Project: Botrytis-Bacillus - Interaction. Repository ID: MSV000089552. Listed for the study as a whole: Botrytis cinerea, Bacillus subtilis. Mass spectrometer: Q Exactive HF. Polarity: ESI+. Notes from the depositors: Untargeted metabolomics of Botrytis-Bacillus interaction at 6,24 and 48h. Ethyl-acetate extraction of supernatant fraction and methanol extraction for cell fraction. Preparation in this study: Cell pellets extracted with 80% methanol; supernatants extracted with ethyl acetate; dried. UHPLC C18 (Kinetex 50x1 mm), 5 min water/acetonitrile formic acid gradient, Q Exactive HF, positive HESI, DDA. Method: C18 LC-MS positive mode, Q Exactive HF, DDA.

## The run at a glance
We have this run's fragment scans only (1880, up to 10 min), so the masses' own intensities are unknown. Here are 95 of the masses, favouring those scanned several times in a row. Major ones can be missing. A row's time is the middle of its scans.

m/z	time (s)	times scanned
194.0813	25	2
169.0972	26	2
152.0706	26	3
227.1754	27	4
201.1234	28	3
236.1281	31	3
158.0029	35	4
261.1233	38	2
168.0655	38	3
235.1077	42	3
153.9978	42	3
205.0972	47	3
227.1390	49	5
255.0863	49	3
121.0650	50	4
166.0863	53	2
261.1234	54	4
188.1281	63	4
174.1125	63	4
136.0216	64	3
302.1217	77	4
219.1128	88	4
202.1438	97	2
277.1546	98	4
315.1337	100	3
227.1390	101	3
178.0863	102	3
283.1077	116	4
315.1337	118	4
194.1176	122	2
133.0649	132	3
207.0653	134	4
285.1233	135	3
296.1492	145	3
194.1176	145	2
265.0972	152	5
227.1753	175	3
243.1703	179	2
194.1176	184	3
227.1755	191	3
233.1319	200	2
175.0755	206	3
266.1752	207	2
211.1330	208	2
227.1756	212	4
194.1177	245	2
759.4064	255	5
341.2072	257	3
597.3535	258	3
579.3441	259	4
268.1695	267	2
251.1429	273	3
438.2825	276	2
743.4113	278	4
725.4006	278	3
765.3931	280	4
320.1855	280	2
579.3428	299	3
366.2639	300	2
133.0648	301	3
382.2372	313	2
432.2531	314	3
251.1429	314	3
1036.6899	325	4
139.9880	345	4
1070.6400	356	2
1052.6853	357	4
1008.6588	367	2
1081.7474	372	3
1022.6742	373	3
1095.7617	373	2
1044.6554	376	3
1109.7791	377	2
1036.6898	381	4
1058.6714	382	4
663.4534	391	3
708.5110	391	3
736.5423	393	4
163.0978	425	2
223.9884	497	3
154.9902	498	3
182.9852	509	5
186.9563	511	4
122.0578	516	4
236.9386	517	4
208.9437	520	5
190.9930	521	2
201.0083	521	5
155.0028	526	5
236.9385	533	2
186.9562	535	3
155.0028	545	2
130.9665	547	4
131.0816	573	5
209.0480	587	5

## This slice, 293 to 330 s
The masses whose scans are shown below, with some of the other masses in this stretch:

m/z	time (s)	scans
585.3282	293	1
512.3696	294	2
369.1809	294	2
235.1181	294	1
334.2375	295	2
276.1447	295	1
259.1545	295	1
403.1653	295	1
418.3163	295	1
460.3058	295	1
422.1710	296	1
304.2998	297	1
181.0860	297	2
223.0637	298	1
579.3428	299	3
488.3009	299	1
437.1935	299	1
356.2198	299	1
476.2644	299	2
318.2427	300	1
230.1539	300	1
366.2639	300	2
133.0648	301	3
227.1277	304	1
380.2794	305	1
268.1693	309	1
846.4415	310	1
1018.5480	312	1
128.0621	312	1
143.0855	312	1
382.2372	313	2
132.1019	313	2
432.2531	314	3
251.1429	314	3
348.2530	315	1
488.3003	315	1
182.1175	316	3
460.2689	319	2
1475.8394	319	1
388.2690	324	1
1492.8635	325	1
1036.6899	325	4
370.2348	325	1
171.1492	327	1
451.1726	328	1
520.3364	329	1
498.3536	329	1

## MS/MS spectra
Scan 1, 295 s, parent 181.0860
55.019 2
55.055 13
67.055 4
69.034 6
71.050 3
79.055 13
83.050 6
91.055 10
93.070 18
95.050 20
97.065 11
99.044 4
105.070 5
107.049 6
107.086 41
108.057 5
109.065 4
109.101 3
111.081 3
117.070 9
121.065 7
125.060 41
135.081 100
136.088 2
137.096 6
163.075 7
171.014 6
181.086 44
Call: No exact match. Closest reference: 4-hydroxyphenylacetic acid, O=C(O)Cc1ccc(O)cc1 ([M+H]+ 153.0546), shifted by +28.0313 (+C2H4). That gives C10H12O3 ([M+H]+). Treat the relationship as a lead only.
Assigned peaks:
55.055 C4H7+
71.050 C4H7O+
79.055 C6H7+
83.050 C5H7O+ (C5H6O2 lost)
93.070 C7H9+ (C3H4O3 lost)
95.050 C6H7O+ (C4H6O2 lost)
97.065 C6H9O+ (C4H4O2 lost)
105.070 C8H9+ (C2H4O3 lost)
107.049 C7H7O+ (C3H6O2 lost)
107.086 C8H11+ (C2H2O3 lost)
109.101 C8H13+ (C2O3 lost)
111.081 C7H11O+ (C3H2O2 lost)
125.060 C7H9O2+ (C3H4O lost)
135.081 C9H11O+ (CH2O2 lost)
181.086 precursor

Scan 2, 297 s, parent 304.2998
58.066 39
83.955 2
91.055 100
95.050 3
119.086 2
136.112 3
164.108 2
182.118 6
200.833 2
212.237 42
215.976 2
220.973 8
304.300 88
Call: [M]+ of C21H38N: Benzododecinium, CCCCCCCCCCCC[N+](C)(C)Cc1ccccc1, or an isomer much like it. (p = 0.96). Likely class: Benzene and substituted derivatives.
Assigned peaks:
58.066 C3H8N+
91.055 C7H7+
212.237 C14H30N+ (C7H8 lost)
304.300 precursor

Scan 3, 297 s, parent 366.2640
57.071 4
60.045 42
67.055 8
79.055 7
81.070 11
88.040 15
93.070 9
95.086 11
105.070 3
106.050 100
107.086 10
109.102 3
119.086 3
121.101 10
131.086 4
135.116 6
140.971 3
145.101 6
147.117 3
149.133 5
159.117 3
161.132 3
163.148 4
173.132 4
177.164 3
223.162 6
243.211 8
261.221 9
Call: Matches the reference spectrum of FA 18:3 amide of serine: C21H35NO4, ion [M+H]+.
Assigned peaks:
57.071 C4H9+
60.045 C2H6NO+
67.055 C5H7+
79.055 C6H7+
81.070 C6H9+
88.040 C3H6NO2+
93.070 C7H9+
95.086 C7H11+
105.070 C8H9+
106.050 C3H8NO3+
107.086 C8H11+
109.102 C8H13+
119.086 C9H11+
121.101 C9H13+
131.086 C10H11+
135.116 C10H15+
145.101 C11H13+
147.117 C11H15+
149.133 C11H17+
159.117 C12H15+
161.132 C12H17+
163.148 C12H19+
173.132 C13H17+
177.164 C13H21+
243.211 C18H27+

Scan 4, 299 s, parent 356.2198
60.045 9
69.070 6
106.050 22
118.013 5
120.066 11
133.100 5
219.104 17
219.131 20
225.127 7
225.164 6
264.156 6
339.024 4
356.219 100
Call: Ion formula C20H31NNaO3+; adduct and structure open. Another ion of the same compound would help confirm this.

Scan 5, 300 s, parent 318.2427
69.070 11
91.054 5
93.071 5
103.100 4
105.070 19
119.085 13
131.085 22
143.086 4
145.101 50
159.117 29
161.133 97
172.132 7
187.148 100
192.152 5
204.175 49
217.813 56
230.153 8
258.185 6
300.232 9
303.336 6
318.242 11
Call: Ion formula C20H32NO2+; adduct and structure open. (p = 1.00).
Assigned peaks:
69.070 C5H9+
91.054 C7H7+
93.071 C7H9+
105.070 C8H9+
119.085 C9H11+
131.085 C10H11+
143.086 C11H11+
145.101 C11H13+
159.117 C12H15+
161.133 C12H17+
187.148 C14H19+
204.175 C14H22N+
258.185 C17H24NO+ (C3H8O lost)
300.232 C20H30NO+ (H2O lost)
318.242 precursor

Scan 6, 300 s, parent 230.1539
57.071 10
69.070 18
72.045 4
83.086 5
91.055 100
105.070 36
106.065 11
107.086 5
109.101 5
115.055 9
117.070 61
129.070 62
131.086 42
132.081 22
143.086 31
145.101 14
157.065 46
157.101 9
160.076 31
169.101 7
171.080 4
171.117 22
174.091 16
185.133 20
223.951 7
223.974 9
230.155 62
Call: Ion formula C15H20NO+; adduct and structure open. (p = 0.99).
Assigned peaks:
57.071 C4H9+
69.070 C5H9+
72.045 C3H6NO+
83.086 C6H11+
91.055 C7H7+
105.070 C8H9+
106.065 C7H8N+
107.086 C8H11+
109.101 C8H13+
115.055 C9H7+
117.070 C9H9+
129.070 C10H9+
131.086 C10H11+ (C5H9NO lost)
132.081 C9H10N+ (C6H10O lost)
143.086 C11H11+ (C4H9NO lost)
145.101 C11H13+ (C4H7NO lost)
157.065 C11H9O+ (C4H11N lost)
157.101 C12H13+ (C3H7NO lost)
160.076 C10H10NO+ (C5H10 lost)
169.101 C13H13+ (C2H7NO lost)
171.080 C12H11O+ (C3H9N lost)
171.117 C13H15+ (C2H5NO lost)
174.091 C11H12NO+ (C4H8 lost)
185.133 C14H17+ (CH3NO lost)
230.155 precursor

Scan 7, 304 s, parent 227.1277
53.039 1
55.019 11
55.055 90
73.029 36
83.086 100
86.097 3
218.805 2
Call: C12H19O4+; most likely C12H18O4 as [M+H]+. No structure assigned. (p = 0.99).
Assigned peaks:
55.019 C3H3O+
55.055 C4H7+
73.029 C3H5O2+
83.086 C6H11+
Chance of each structure for C12H18O4 [M+H]+:
0.49 1,6-Bis(acryloyloxy)hexane, C=CC(=O)OCCCCCCOC(=O)C=C
0.07 (3-methyl-5-prop-2-enoyloxypentyl) prop-2-enoate, C=CC(=O)OCCC(C)CCOC(=O)C=C
0.04 2-prop-2-enoyloxyhexyl prop-2-enoate, C=CC(=O)OCC(CCCC)OC(=O)C=C
0.04 5-prop-2-enoyloxyhexyl prop-2-enoate, C=CC(=O)OCCCCC(C)OC(=O)C=C
0.36 other

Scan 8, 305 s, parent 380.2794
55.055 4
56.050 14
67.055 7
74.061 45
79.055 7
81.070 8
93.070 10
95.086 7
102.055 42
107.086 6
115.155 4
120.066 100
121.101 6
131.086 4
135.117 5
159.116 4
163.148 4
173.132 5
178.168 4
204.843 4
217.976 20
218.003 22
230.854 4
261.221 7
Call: C22H38NO4+; most likely C22H37NO4 as [M+H]+. No structure assigned. (p = 0.96). Likely class: Carboxylic acids and derivatives.
Assigned peaks:
56.050 C3H6N+
67.055 C5H7+
74.061 C3H8NO+
79.055 C6H7+
81.070 C6H9+
93.070 C7H9+
95.086 C7H11+
102.055 C4H8NO2+
107.086 C8H11+
120.066 C4H10NO3+
121.101 C9H13+
131.086 C10H11+
135.117 C10H15+
173.132 C13H17+

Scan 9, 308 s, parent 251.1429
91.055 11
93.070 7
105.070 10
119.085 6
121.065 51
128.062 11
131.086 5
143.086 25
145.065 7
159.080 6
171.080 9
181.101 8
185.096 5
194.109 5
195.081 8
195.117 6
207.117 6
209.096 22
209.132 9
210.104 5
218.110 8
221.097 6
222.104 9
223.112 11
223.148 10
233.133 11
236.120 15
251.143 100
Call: Ion formula C18H19O+; adduct and structure open. (p = 0.99).
Assigned peaks:
91.055 C7H7+
93.070 C7H9+
105.070 C8H9+
119.085 C9H11+
121.065 C8H9O+
128.062 C10H8+•
131.086 C10H11+
143.086 C11H11+
145.065 C10H9O+
159.080 C11H11O+ (C7H8 lost)
171.080 C12H11O+ (C6H8 lost)
181.101 C14H13+ (C4H6O lost)
185.096 C13H13O+ (C5H6 lost)
194.109 C15H14+•
195.081 C14H11O+ (C4H8 lost)
195.117 C15H15+ (C3H4O lost)
207.117 C16H15+ (C2H4O lost)
209.096 C15H13O+ (C3H6 lost)
210.104 C15H14O+•
218.110 C17H14+•
221.097 C16H13O+ (C2H6 lost)
222.104 C16H14O+•
223.112 C16H15O+ (C2H4 lost)
223.148 C17H19+ (CO lost)
233.133 C18H17+ (H2O lost)
236.120 C17H16O+•
251.143 precursor

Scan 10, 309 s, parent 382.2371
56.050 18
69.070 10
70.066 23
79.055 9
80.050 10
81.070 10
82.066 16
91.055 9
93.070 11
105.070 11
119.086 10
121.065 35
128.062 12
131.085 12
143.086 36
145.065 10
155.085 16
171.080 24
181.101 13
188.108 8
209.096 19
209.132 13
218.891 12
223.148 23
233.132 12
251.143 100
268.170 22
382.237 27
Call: Ion formula C24H32NO3+; adduct and structure open. (p = 0.96).
Assigned peaks:
56.050 C3H6N+
69.070 C5H9+
70.066 C4H8N+
79.055 C6H7+
80.050 C5H6N+
81.070 C6H9+
82.066 C5H8N+
91.055 C7H7+
93.070 C7H9+
105.070 C8H9+
119.086 C9H11+
121.065 C8H9O+
128.062 C10H8+•
131.085 C10H11+
143.086 C11H11+
145.065 C10H9O+
155.085 C12H11+
171.080 C12H11O+
181.101 C14H13+
188.108 C12H14NO+
209.096 C15H13O+
223.148 C17H19+
251.143 C18H19O+
268.170 C18H22NO+
382.237 precursor

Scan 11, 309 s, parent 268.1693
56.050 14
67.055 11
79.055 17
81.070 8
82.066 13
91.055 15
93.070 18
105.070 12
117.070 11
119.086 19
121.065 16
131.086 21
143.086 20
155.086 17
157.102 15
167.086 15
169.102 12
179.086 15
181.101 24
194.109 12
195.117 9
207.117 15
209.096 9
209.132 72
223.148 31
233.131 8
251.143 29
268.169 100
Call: Ion formula C18H22NO+; adduct and structure open. (p = 0.99).
Assigned peaks:
56.050 C3H6N+
67.055 C5H7+
79.055 C6H7+
81.070 C6H9+
82.066 C5H8N+
91.055 C7H7+
93.070 C7H9+
105.070 C8H9+
117.070 C9H9+
119.086 C9H11+
121.065 C8H9O+
131.086 C10H11+
143.086 C11H11+
155.086 C12H11+
157.102 C12H13+
167.086 C13H11+
169.102 C13H13+ (C5H9NO lost)
179.086 C14H11+ (C4H11NO lost)
181.101 C14H13+ (C4H9NO lost)
194.109 C15H14+•
195.117 C15H15+ (C3H7NO lost)
207.117 C16H15+ (C2H7NO lost)
209.096 C15H13O+ (C3H9N lost)
209.132 C16H17+ (C2H5NO lost)
223.148 C17H19+ (CH3NO lost)
251.143 C18H19O+ (NH3 lost)
268.169 precursor

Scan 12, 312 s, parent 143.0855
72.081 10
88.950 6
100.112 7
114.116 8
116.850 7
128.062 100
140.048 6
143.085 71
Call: Ion formula C11H11+; adduct and structure open. A better scan would help confirm this. (p = 0.97).
Assigned peaks:
128.062 C10H8+•
143.085 precursor

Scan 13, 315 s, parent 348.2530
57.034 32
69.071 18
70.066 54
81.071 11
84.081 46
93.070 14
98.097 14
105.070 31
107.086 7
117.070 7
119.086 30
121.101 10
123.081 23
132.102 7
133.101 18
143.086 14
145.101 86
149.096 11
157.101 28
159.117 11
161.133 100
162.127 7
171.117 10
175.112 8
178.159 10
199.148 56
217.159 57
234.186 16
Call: Ion formula C21H34NO3+; adduct and structure open. (p = 0.99).
Assigned peaks:
57.034 C3H5O+
69.071 C5H9+
70.066 C4H8N+
81.071 C6H9+
84.081 C5H10N+
93.070 C7H9+
98.097 C6H12N+
105.070 C8H9+
107.086 C8H11+
117.070 C9H9+
119.086 C9H11+
121.101 C9H13+
123.081 C8H11O+
132.102 C6H14NO2+
133.101 C10H13+
143.086 C11H11+
145.101 C11H13+
149.096 C10H13O+
157.101 C12H13+
159.117 C12H15+
161.133 C12H17+
162.127 C11H16N+
171.117 C13H15+
175.112 C12H15O+
178.159 C12H20N+
199.148 C15H19+
217.159 C15H21O+
234.186 C15H24NO+

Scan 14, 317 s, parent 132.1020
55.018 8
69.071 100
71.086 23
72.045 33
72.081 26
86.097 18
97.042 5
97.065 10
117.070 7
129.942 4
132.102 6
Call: C6H14NO2+; most likely C6H13NO2 as [M+H]+. No structure assigned. (p = 0.97).
Assigned peaks:
55.018 C3H3O+
69.071 C5H9+ (CH5NO2 lost)
71.086 C5H11+ (CH3NO2 lost)
72.045 C3H6NO+ (C3H8O lost)
72.081 C4H10N+ (C2H4O2 lost)
86.097 C5H12N+ (CH2O2 lost)
97.065 C6H9O+ (H2O + NH3 lost)
132.102 precursor
Chance of each structure for C6H13NO2 [M+H]+:
0.07 2-hydroxy-4-methylpentanamide, CC(C)CC(O)C(N)=O
0.05 2-hydroxy-3-methylpentanamide, CCC(C)C(O)C(N)=O
0.04 2-hydroxyhexanamide, CCCCC(O)C(N)=O
0.84 other

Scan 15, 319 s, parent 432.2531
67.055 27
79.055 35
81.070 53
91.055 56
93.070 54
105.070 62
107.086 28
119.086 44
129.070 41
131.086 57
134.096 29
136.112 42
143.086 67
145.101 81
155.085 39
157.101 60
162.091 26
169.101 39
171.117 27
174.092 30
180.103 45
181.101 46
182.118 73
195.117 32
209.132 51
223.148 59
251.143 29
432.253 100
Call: Ion formula C28H34NO3+; adduct and structure open. (p = 0.94).
Assigned peaks:
67.055 C5H7+
79.055 C6H7+
81.070 C6H9+
91.055 C7H7+
93.070 C7H9+
105.070 C8H9+
107.086 C8H11+
119.086 C9H11+
129.070 C10H9+
131.086 C10H11+
134.096 C9H12N+
136.112 C9H14N+
143.086 C11H11+
145.101 C11H13+
155.085 C12H11+
157.101 C12H13+
162.091 C10H12NO+
169.101 C13H13+
171.117 C13H15+
174.092 C11H12NO+
180.103 C10H14NO2+
181.101 C14H13+
182.118 C10H16NO2+
195.117 C15H15+
209.132 C16H17+
223.148 C17H19+
251.143 C18H19O+
432.253 precursor

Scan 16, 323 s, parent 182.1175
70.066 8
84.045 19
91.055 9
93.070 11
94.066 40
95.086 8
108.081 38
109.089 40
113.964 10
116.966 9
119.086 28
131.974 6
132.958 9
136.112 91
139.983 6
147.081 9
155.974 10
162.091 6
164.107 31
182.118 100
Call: Ion formula C10H16NO2+; adduct and structure open. (p = 1.00).
Assigned peaks:
70.066 C4H8N+
84.045 C4H6NO+ (C6H10O lost)
91.055 C7H7+ (C3H9NO2 lost)
93.070 C7H9+ (C3H7NO2 lost)
94.066 C6H8N+ (C4H8O2 lost)
95.086 C7H11+ (C3H5NO2 lost)
108.081 C7H10N+ (C3H6O2 lost)
119.086 C9H11+ (CH5NO2 lost)
136.112 C9H14N+ (CH2O2 lost)
147.081 C10H11O+ (H2O + NH3 lost)
164.107 C10H14NO+ (H2O lost)
182.118 precursor

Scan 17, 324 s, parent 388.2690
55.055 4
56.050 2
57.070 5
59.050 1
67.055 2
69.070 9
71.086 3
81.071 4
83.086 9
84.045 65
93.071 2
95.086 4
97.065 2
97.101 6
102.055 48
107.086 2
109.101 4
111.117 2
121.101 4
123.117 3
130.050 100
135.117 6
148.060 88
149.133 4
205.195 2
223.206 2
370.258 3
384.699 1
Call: C20H38NO6+; most likely C20H37NO6 as [M+H]+. No structure assigned. (p = 0.99). Likely class: Carboxylic acids and derivatives.
Assigned peaks:
57.070 C4H9+
69.070 C5H9+
83.086 C6H11+
84.045 C4H6NO+
95.086 C7H11+
97.101 C7H13+
102.055 C4H8NO2+
121.101 C9H13+
130.050 C5H8NO3+
135.117 C10H15+
148.060 C5H10NO4+
149.133 C11H17+

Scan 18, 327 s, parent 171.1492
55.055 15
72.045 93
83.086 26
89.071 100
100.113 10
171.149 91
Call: C9H19N2O+; most likely C9H18N2O as [M+H]+. No structure assigned. (p = 0.90).
Assigned peaks:
55.055 C4H7+
72.045 C3H6NO+ (C6H13N lost)
83.086 C6H11+ (C3H8N2O lost)
89.071 C3H9N2O+ (C6H10 lost)
100.113 C6H14N+ (C3H5NO lost)
171.149 precursor
Chance of each structure for C9H18N2O [M+H]+:
0.28 3-Cyclohexyl-1,1-dimethylurea, CN(C)C(=O)NC1CCCCC1
0.72 other

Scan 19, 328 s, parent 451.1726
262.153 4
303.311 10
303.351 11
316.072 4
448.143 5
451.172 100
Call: Ion formula probably C24H28NaO7+. Another ion of the same compound would help confirm this.

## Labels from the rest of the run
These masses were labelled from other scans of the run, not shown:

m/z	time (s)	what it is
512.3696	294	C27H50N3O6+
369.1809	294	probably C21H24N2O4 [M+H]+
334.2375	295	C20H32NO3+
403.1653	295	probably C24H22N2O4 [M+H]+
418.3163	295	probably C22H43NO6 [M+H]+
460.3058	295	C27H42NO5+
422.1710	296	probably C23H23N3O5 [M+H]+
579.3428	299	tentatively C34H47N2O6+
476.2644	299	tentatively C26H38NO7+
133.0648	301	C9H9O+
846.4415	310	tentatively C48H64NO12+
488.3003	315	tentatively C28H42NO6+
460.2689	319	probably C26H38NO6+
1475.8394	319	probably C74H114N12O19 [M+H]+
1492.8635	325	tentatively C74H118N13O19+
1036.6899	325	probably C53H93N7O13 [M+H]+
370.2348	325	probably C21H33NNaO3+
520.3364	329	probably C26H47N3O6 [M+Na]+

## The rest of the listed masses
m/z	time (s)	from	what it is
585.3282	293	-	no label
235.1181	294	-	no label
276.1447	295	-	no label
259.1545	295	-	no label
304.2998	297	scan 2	Benzododecinium or an isomer, C21H38N [M]+, usually a lab contaminant
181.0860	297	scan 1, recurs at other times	probably C10H12O3 [M+H]+ (perhaps background, or a peak's tail)
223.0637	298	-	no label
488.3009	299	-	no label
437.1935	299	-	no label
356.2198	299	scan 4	probably C20H31NNaO3+
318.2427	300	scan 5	C20H32NO2+
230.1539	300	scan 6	C15H20NO+
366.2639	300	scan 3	putatively FA 18:3 amide of serine, C21H35NO4 [M+H]+
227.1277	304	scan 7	probably C12H18O4 [M+H]+
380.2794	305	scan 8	probably C22H37NO4 [M+H]+
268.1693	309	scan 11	C18H22NO+
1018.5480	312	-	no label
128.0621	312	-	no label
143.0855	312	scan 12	probably C11H11+
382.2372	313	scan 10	C24H32NO3+
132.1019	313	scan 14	probably C6H13NO2 [M+H]+
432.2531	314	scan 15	C28H34NO3+
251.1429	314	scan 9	C18H19O+
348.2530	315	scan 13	C21H34NO3+
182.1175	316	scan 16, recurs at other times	C10H16NO2+ (perhaps background, or a peak's tail)
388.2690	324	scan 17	probably C20H37NO6 [M+H]+
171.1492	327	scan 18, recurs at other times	probably C9H18N2O [M+H]+ (perhaps background, or a peak's tail)
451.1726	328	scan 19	tentatively C24H28NaO7+
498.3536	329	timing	probably [M+H]+ of the molecule that gives 520.3364 (C26H47N3O6)

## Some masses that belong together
- At 329 s, 2 masses probably come from one molecule, C26H47N3O6: 520.3364 [M+Na]+ and 498.3536 [M+H]+.